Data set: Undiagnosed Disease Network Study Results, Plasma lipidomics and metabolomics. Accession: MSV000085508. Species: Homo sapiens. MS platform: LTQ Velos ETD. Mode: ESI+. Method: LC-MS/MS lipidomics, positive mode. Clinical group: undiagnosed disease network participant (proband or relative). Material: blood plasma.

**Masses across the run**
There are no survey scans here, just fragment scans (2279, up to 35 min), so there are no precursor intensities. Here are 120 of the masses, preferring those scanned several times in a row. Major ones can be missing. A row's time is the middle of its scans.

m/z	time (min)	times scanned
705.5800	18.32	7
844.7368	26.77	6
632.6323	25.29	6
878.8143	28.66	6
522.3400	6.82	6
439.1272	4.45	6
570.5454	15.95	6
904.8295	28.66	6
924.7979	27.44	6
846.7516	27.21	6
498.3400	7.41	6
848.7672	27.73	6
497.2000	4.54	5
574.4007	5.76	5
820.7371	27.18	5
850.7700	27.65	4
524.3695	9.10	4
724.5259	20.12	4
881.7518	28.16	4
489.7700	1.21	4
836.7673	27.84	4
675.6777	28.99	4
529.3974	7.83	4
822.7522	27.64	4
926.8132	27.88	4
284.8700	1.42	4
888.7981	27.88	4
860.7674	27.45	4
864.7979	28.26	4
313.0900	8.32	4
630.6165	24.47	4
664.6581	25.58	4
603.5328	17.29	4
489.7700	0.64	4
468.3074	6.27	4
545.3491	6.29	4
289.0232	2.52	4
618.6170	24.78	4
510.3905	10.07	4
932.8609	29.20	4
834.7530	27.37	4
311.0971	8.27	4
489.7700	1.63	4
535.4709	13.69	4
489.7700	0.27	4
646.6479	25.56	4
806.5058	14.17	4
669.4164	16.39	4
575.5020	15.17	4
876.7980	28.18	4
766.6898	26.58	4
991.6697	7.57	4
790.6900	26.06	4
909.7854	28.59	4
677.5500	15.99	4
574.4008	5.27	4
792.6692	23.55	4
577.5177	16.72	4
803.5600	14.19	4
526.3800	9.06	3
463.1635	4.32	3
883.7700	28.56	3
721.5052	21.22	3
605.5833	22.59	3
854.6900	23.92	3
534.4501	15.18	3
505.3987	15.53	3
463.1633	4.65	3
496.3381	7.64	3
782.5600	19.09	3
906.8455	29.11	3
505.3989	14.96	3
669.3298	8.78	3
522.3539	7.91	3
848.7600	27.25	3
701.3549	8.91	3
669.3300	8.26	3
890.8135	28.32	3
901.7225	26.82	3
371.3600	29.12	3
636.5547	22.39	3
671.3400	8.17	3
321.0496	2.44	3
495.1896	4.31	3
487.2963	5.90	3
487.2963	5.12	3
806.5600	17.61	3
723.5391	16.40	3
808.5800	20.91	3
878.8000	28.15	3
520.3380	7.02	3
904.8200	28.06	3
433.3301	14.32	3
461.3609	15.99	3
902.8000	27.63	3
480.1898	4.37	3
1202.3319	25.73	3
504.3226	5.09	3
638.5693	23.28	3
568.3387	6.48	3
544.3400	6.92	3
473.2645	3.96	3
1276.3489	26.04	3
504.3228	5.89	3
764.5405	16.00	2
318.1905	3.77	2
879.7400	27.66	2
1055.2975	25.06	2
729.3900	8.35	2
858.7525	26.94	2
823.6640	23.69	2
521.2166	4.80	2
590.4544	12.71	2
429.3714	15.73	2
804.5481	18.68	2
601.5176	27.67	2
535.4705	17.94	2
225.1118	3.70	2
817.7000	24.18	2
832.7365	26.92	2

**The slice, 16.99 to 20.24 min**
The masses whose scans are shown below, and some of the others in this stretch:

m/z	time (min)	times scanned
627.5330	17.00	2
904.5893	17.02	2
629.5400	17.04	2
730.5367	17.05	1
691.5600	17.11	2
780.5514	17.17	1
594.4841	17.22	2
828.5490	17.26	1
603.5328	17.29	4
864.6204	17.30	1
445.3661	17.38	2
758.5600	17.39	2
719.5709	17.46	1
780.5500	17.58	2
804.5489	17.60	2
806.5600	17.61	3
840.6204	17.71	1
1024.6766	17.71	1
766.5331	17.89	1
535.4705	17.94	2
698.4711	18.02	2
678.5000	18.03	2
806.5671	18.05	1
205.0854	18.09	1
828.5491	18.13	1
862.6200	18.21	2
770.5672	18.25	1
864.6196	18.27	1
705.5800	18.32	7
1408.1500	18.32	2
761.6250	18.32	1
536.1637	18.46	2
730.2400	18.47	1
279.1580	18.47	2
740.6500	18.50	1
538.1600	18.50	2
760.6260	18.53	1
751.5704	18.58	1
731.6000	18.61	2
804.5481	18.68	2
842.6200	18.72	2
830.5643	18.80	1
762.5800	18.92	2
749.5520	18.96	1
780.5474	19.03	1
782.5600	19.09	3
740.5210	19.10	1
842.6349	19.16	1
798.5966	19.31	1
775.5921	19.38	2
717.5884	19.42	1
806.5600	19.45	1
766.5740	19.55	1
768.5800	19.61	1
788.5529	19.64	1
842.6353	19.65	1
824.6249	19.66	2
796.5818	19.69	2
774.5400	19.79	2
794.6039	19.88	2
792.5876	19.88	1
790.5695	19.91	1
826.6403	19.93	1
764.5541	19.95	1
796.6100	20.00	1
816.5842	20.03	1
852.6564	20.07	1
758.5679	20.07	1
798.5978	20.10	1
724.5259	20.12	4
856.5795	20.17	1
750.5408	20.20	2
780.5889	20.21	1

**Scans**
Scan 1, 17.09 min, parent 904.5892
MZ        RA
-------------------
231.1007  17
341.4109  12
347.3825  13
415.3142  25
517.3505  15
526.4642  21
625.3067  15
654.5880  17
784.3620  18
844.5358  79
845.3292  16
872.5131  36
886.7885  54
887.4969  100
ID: Ion formula probably C47H87NO13P+.

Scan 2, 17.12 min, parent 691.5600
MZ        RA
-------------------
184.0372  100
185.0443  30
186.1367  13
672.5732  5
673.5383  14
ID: Reads as inorganic or metal-containing ion. A better scan would help confirm this.

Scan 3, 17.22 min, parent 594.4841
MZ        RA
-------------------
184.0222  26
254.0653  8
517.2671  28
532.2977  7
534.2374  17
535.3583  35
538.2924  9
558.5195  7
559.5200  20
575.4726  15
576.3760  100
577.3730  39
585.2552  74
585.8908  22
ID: The ion is C32H69NO6P+. A better scan would help confirm this. Some main peaks are unassigned, so the spectrum may be mixed.

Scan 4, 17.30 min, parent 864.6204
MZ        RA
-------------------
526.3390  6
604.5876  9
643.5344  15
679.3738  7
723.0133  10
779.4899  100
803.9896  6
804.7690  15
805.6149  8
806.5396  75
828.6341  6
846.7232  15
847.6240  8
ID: Ion formula probably C46H90NO11S+. A better scan would help confirm this. Some main peaks are unassigned, so the spectrum may be mixed.

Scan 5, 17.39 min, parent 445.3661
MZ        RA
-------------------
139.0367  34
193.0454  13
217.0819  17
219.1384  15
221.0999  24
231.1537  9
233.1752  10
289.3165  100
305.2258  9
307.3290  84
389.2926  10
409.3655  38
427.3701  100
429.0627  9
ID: Ion formula probably C29H49O3+. A better scan would help confirm this. Some main peaks are unassigned, so the spectrum may be mixed.

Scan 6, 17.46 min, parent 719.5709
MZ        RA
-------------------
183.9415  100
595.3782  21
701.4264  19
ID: Ion formula probably C39H80N2O7P+. A better scan would help confirm this. Some main peaks are unassigned, so the spectrum may be mixed.

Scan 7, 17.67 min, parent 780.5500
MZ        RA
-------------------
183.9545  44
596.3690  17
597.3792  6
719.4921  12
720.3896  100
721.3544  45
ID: Ion formula probably C44H79NO8P+. A better scan would help confirm this. Some main peaks are unassigned, so the spectrum may be mixed.

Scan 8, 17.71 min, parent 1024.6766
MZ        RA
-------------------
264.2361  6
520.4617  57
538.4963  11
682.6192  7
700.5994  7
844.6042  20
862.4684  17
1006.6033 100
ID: Ion formula probably C52H98NO18+. A better scan would help confirm this. Some main peaks are unassigned, so the spectrum may be mixed.

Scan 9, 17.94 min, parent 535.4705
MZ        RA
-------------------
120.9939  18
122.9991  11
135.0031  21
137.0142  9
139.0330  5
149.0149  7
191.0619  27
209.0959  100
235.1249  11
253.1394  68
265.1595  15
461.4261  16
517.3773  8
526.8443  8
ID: The ion is C34H63O4+. A better scan would help confirm this.

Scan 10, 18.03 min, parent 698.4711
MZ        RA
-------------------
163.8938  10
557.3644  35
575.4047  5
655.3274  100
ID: The ion is C36H70NNaO8P+. A better scan would help confirm this. Some main peaks are unassigned, so the spectrum may be mixed.

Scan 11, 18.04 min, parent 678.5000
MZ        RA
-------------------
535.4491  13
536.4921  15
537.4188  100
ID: Reads as inorganic or metal-containing ion. A better scan would help confirm this.

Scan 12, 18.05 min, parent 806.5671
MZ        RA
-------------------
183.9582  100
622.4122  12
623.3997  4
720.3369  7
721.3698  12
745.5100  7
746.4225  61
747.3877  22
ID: Ion formula probably C46H81NO8P+. Some main peaks are unassigned, so the spectrum may be mixed.

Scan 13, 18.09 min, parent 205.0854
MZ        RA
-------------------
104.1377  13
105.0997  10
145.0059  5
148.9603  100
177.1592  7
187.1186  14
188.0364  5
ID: Ion formula probably C12H13O3+. A better scan would help confirm this. Some main peaks are unassigned, so the spectrum may be mixed.

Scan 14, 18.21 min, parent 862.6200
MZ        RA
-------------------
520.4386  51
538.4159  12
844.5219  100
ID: Ion formula probably C46H88NO13+. A better scan would help confirm this. Some main peaks are unassigned, so the spectrum may be mixed.

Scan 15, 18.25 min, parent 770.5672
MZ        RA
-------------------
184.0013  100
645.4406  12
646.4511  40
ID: Ion formula probably C43H81NO8P+.
Peak formulas, by exact mass: 184.0013 C3H7NO6P+

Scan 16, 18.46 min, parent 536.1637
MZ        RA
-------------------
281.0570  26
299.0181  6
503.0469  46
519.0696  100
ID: Reads as siloxane background ion. A better scan would help confirm this.

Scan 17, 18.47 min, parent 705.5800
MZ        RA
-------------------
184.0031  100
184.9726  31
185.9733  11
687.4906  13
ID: Ion formula probably C40H82O7P+. A better scan would help confirm this. Some main peaks are unassigned, so the spectrum may be mixed.

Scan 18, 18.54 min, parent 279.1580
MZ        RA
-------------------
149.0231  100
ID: Ion C16H23O4+, likely [M+H]+ of C16H22O4; structure open. Class: Benzene and substituted derivatives.
Candidates for C16H22O4 [M+H]+, with the chance of each: Dibutyl phthalate, CCCCOC(=O)c1ccccc1C(=O)OCCCC: 0.27; Octyl hydrogen phthalate, CCCCCCCCOC(=O)c1ccccc1C(=O)O: 0.07; Diisobutyl phthalate, CC(C)COC(=O)c1ccccc1C(=O)OCC(C)C: 0.07; other: 0.59
Peak formulas, by exact mass: 149.0231 C8H5O3+

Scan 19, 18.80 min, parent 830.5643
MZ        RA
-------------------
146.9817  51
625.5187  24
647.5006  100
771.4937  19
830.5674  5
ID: Ion C46H82NNaO8P+, likely [M+Na]+ of C46H82NO8P; structure open. Class: Glycerophospholipids.
Peak formulas, by exact mass: 830.5674 C46H82NNaO8P+ (precursor); 771.4937 C43H73NaO8P+ (C3H9N lost); 625.5187 C41H69O4+; 146.9817 C2H5NaO4P+

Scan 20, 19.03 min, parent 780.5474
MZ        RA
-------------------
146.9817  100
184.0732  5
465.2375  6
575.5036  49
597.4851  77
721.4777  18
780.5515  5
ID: Ion C42H80NNaO8P+, likely [M+Na]+ of C42H80NO8P; structure open. Class: Glycerophospholipids.
Peak formulas, by exact mass: 780.5515 C42H80NNaO8P+ (precursor); 721.4777 C39H71NaO8P+ (C3H9N lost); 575.5036 C37H67O4+; 465.2375 C23H39NaO6P+; 146.9817 C2H5NaO4P+

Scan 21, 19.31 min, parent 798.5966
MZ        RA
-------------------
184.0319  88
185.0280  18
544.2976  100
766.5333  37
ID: Ion formula probably C45H85NO8P+. Some main peaks are unassigned, so the spectrum may be mixed.

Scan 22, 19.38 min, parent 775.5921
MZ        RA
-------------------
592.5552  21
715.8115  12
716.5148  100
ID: Ion formula probably C42H84N2O8P+. A better scan would help confirm this.

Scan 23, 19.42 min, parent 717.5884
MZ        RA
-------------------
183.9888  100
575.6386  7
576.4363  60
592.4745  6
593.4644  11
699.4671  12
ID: Ion formula probably C40H82N2O6P+. A better scan would help confirm this.

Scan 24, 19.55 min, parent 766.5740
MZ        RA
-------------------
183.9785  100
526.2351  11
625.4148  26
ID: Ion formula probably C44H81NO7P+. A better scan would help confirm this.

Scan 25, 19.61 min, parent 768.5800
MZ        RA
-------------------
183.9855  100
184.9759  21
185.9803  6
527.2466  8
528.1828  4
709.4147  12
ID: Ion formula probably C44H81NO7P+. The selected precursor is its M+2 isotope peak.

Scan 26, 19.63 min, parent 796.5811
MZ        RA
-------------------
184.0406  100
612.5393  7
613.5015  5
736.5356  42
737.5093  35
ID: Ion formula probably C45H83NO8P+. A better scan would help confirm this.

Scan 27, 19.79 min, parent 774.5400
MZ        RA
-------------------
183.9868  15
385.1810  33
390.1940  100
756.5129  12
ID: Ion formula probably C45H77NO7P+. A better scan would help confirm this.
Peak formulas, by exact mass: 390.1940 C22H31O4P+•

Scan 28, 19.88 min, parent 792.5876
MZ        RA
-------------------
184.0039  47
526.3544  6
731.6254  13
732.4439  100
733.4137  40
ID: Ion formula probably C46H83NO7P+. Some main peaks are unassigned, so the spectrum may be mixed.

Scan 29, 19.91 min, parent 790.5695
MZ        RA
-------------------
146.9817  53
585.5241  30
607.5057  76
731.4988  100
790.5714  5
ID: Ion C44H82NNaO7P+, likely [M+Na]+ of C44H82NO7P; structure open. Class: Glycerophospholipids.
Peak formulas, by exact mass: 790.5714 C44H82NNaO7P+ (precursor); 731.4988 C41H73NaO7P+ (C3H9N lost); 585.5241 C39H69O3+; 146.9817 C2H5NaO4P+

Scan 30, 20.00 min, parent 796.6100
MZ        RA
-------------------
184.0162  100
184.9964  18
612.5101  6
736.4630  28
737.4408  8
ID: Tentatively the lipid PC 38:3 (C46H86NO8P, [M+H-H2O]+). The selected precursor is its M+2 isotope peak.

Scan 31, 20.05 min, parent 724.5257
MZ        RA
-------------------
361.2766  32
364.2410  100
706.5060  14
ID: Ion formula probably C41H75NO7P+. A better scan would help confirm this.

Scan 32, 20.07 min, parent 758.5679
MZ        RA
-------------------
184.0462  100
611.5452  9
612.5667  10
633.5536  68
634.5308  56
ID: Ion formula probably C42H81NO8P+.

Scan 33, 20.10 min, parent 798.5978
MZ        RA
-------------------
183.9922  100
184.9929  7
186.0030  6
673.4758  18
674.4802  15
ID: The ion is C45H85NO8P+. A better scan would help confirm this.
Peak formulas, by exact mass: 183.9922 C7H5O4P+•

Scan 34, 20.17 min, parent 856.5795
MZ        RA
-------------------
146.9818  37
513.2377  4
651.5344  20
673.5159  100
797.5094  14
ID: Tentatively the lipid PC 40:6 (C48H84NO8P, [M+Na]+).
Peak formulas, by exact mass: 797.5094 C45H75NaO8P+ (C3H9N lost); 651.5344 C43H71O4+; 513.2377 C27H39NaO6P+; 146.9818 C2H5NaO4P+

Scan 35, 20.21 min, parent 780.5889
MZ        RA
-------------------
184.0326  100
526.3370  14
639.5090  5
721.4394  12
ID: Ion formula probably C45H83NO7P+.

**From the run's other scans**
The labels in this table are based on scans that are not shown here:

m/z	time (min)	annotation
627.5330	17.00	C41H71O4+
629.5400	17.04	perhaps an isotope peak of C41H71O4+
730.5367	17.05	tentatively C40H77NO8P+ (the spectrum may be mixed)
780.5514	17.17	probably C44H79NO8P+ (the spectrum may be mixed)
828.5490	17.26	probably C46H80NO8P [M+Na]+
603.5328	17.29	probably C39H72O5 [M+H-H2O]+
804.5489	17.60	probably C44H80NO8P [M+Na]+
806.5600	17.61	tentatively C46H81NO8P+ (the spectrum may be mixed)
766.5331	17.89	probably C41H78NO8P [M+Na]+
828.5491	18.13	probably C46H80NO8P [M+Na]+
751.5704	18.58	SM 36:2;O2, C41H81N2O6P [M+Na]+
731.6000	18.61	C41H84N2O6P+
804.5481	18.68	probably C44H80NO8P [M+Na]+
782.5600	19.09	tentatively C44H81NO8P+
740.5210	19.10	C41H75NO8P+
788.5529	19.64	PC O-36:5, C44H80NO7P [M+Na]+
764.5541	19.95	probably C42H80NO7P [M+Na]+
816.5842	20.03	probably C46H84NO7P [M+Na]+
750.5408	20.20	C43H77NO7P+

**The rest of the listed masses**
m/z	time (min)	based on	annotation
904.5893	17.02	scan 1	tentatively C47H87NO13P+
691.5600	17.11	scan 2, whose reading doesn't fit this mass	unassigned
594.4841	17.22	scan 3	probably C32H69NO6P+ (the spectrum may be mixed)
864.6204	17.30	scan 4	tentatively C46H90NO11S+ (the spectrum may be mixed)
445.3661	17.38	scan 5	tentatively C29H49O3+ (the spectrum may be mixed)
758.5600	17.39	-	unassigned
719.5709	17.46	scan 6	tentatively C39H80N2O7P+ (the spectrum may be mixed)
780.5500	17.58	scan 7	tentatively C44H79NO8P+ (the spectrum may be mixed)
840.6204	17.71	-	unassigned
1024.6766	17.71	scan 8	tentatively C52H98NO18+ (the spectrum may be mixed)
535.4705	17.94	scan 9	probably C34H63O4+
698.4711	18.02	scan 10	probably C36H70NNaO8P+ (the spectrum may be mixed)
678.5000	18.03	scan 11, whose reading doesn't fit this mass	unassigned
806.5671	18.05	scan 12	tentatively C46H81NO8P+ (the spectrum may be mixed)
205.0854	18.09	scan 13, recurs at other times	tentatively C12H13O3+ (the spectrum may be mixed) (perhaps background, or a peak's tail)
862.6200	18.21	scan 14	tentatively C46H88NO13+ (the spectrum may be mixed)
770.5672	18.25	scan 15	tentatively C43H81NO8P+
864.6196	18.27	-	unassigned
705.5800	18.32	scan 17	tentatively C40H82O7P+ (the spectrum may be mixed)
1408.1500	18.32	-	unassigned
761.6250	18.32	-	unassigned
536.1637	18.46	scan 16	probably a siloxane background ion
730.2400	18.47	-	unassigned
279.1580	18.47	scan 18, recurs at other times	probably C16H22O4 [M+H]+ (perhaps background, or a peak's tail)
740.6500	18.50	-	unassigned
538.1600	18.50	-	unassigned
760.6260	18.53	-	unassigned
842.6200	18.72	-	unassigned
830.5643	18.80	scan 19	probably C46H82NO8P [M+Na]+
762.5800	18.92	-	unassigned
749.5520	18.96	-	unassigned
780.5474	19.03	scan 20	probably C42H80NO8P [M+Na]+
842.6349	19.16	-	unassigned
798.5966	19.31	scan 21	tentatively C45H85NO8P+ (the spectrum may be mixed)
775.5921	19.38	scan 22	tentatively C42H84N2O8P+
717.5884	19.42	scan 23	tentatively C40H82N2O6P+
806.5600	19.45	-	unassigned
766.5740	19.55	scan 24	tentatively C44H81NO7P+
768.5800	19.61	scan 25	perhaps an isotope peak of C44H81NO7P+
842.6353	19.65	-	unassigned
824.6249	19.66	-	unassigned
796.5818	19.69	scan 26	tentatively C45H83NO8P+
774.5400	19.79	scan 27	tentatively C45H77NO7P+
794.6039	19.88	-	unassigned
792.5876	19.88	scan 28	tentatively C46H83NO7P+ (the spectrum may be mixed)
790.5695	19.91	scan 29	probably C44H82NO7P [M+Na]+
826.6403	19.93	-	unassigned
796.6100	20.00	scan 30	perhaps an isotope peak of C46H85NO7P+
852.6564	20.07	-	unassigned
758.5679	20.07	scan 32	tentatively C42H81NO8P+
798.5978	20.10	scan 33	probably C45H85NO8P+
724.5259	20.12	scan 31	tentatively C41H75NO7P+
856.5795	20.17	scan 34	tentatively PC 40:6, C48H84NO8P [M+Na]+
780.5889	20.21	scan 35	tentatively C45H83NO7P+